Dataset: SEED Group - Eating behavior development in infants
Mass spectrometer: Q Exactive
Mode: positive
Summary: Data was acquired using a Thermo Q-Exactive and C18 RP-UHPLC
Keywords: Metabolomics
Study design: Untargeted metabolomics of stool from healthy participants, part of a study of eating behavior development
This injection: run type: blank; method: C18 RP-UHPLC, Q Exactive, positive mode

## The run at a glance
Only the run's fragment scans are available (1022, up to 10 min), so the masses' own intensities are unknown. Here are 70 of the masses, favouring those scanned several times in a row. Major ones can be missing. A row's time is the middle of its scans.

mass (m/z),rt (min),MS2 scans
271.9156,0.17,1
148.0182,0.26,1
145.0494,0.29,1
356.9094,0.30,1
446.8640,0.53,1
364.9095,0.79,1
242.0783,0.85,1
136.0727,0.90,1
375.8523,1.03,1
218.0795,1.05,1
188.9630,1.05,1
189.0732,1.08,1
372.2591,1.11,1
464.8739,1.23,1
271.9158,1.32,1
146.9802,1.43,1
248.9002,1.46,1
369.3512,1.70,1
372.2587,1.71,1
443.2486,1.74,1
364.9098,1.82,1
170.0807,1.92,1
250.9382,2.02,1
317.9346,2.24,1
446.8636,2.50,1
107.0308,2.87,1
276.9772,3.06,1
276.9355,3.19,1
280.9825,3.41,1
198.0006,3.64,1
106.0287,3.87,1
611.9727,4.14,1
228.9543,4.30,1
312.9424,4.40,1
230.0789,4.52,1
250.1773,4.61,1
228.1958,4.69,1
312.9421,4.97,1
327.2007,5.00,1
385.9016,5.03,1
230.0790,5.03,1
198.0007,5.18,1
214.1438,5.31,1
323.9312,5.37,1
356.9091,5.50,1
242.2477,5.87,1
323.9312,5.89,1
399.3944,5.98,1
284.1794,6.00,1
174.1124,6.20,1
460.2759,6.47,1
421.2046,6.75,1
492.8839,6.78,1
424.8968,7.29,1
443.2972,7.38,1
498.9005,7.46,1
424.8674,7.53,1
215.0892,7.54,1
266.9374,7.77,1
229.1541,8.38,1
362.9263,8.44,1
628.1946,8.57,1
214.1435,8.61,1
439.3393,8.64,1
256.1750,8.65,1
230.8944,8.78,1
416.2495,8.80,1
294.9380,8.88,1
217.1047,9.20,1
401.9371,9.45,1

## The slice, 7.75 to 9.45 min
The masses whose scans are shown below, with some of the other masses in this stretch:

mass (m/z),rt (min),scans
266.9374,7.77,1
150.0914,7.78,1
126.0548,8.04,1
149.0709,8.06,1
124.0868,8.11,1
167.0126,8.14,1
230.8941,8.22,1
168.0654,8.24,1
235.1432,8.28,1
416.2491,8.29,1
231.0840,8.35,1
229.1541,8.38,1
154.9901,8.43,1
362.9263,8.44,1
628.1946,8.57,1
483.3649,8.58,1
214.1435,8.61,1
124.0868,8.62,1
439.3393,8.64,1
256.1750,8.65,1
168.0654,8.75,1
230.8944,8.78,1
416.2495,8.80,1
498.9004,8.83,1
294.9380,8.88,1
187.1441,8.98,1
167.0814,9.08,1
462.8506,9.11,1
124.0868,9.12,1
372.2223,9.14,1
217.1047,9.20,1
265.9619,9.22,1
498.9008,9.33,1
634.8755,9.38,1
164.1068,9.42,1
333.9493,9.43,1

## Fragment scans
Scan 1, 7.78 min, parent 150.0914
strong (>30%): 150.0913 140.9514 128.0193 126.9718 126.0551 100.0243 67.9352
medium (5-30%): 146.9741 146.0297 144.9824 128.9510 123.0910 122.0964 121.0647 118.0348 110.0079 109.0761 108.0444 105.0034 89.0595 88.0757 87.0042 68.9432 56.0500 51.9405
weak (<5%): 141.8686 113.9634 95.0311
Tentative composition C9H12NO+. Much of the strong signal is not assigned to this ion.

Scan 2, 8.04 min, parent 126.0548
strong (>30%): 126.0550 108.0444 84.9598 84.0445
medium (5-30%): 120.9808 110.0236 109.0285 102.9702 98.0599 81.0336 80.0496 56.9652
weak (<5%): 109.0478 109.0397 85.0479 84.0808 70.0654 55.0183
C6H8NO2+; most likely C6H7NO2 as [M+H]+. No structure assigned. (p = 0.91).
Peaks: 80.0496: C5H6N+ | 81.0336: C5H5O+ | 84.0445: C4H6NO+ | 98.0599: C5H8NO+ | 108.0444: C6H6NO+ | 109.0285: C6H5O2+ | 110.0236: C5H4NO2+ | 126.0550: C6H8NO2+ (precursor)
Ranked candidates for C6H7NO2 [M+H]+: 1-(3-hydroxy-1H-pyrrol-2-yl)ethanone, CC(=O)c1[nH]ccc1O 0.04 | CC(=O)c1cc[nH]c1O (in silico) 0.04 | 1-(5-hydroxy-1H-pyrrol-2-yl)ethanone, CC(=O)c1ccc(O)[nH]1 0.04 | not listed 0.88

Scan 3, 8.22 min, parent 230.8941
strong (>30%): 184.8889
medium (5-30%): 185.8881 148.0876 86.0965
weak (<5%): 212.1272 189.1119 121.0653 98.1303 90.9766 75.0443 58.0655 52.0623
Losses from the precursor: CH2O2 to 184.8889.

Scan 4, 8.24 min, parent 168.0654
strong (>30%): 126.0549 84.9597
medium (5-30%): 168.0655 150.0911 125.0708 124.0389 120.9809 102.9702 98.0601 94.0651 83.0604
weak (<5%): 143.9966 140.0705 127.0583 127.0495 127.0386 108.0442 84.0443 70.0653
The ion is C8H10NO3+.

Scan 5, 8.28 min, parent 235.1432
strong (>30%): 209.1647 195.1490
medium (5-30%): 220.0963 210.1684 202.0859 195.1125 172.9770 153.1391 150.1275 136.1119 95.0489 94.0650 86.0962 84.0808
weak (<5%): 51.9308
Low-mass fragments fit 153.1391 C9H17N2+, 150.1275 C10H16N+, 136.1119 C9H14N+, 94.0650 C6H8N+, 86.0962 C5H12N+, 84.0808 C5H10N+.

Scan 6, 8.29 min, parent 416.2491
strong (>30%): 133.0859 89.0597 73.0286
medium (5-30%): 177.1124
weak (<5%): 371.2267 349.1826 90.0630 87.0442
C17H38NO10+; most likely C17H34O10 as [M+NH4]+. No structure assigned. (p = 0.90). Likely class: Carboxylic acids and derivatives.
Peaks: 73.0286: C3H5O2+ | 89.0597: C4H9O2+ | 133.0859: C6H13O3+ | 177.1124: C8H17O4+ | 371.2267: C16H35O9+
Ranked candidates for C17H34O10 [M+NH4]+: O=COCCOCCOCCOCCOCCOCCOCCOCCO (in silico) 0.21 | not listed 0.79

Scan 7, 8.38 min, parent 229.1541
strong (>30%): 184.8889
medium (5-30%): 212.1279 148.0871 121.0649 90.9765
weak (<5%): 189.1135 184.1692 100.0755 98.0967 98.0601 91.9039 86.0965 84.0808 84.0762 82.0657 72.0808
Tentative composition C11H21N2O3+. Another ion of the same compound would help confirm this. Much of the strong signal is not assigned to this ion.

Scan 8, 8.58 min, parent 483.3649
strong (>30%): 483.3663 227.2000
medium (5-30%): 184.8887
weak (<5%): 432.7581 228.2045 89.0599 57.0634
C26H52NaO6+; most likely C26H52O6 as [M+Na]+. No structure assigned. Another ion of the same compound would help confirm this. (p = 0.92).
Peaks: 227.2000: C14H27O2+ | 483.3663: C26H52NaO6+ (precursor)

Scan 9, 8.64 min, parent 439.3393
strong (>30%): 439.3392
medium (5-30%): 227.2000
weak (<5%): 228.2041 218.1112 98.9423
C24H48NaO5+; most likely C24H48O5 as [M+Na]+. No structure assigned. Another ion of the same compound would help confirm this. (p = 0.91).
Peaks: 227.2000: C14H27O2+ | 439.3392: C24H48NaO5+ (precursor)

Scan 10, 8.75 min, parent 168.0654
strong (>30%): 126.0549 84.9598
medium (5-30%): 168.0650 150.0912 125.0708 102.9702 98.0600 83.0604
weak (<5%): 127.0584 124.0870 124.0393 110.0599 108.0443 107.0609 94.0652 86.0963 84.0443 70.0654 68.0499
The ion is C8H10NO3+. (p = 0.98).
Peaks: 84.0443: C4H6NO+ | 98.0600: C5H8NO+ | 108.0443: C6H6NO+ | 126.0549: C6H8NO2+ | 168.0650: C8H10NO3+ (precursor)

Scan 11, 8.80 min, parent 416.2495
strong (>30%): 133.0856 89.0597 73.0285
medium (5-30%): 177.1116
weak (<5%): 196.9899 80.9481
C17H38NO10+; most likely C17H34O10 as [M+NH4]+. No structure assigned. (p = 0.90).
Peaks: 73.0285: C3H5O2+ | 89.0597: C4H9O2+ | 133.0856: C6H13O3+ | 177.1116: C8H17O4+
Ranked candidates for C17H34O10 [M+NH4]+: O=COCCOCCOCCOCCOCCOCCOCCOCCO (in silico) 0.21 | not listed 0.79

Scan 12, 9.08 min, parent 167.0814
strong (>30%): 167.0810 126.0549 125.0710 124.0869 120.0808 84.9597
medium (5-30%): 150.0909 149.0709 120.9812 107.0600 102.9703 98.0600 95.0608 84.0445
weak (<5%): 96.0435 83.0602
Tentative composition C8H11N2O2+.

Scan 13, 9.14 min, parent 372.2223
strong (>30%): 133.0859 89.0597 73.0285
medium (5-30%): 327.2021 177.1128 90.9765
C15H34NO9+; most likely C15H30O9 as [M+NH4]+. No structure assigned. (p = 0.99).
Peaks: 73.0285: C3H5O2+ | 89.0597: C4H9O2+ | 133.0859: C6H13O3+ | 177.1128: C8H17O4+ | 327.2021: C14H31O8+
Ranked candidates for C15H30O9 [M+NH4]+: O=COCCOCCOCCOCCOCCOCCOCCO (in silico) 0.22 | O=C(O)CCOCCOCCOCCOCCOCCOCCO 0.05 | not listed 0.73

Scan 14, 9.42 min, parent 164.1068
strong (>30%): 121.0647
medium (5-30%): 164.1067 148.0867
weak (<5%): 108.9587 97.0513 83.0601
The ion is C10H14NO+. (p = 0.95).
Peaks: 121.0647: C8H9O+ | 164.1067: C10H14NO+ (precursor)

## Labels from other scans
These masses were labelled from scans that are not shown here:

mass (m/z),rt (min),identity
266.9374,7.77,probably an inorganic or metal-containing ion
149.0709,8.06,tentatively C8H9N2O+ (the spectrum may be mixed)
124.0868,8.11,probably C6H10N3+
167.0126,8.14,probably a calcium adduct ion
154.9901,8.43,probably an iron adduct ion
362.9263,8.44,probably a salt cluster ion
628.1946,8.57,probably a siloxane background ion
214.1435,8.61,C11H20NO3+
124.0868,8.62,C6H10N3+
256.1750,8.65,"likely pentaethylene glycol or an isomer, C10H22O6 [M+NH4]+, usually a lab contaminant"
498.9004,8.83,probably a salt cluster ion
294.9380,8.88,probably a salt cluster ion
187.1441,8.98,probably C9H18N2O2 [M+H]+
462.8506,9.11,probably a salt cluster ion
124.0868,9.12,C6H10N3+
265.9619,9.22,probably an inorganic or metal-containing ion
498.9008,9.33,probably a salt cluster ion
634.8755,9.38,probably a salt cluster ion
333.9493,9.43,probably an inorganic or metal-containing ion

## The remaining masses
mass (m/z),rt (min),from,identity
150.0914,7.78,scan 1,tentatively C9H12NO+ (the spectrum may be mixed)
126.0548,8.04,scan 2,probably C6H7NO2 [M+H]+
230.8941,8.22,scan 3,unassigned
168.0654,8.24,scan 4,probably C8H10NO3+
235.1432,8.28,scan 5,unassigned
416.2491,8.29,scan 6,probably C17H34O10 [M+NH4]+
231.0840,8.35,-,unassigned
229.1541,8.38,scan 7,tentatively C11H21N2O3+ (the spectrum may be mixed)
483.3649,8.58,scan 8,probably C26H52O6 [M+Na]+
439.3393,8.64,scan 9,probably C24H48O5 [M+Na]+
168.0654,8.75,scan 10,C8H10NO3+
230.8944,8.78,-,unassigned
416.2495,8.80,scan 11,probably C17H34O10 [M+NH4]+
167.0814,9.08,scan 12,tentatively C8H11N2O2+
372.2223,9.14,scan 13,probably C15H30O9 [M+NH4]+
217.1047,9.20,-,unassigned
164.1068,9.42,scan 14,C10H14NO+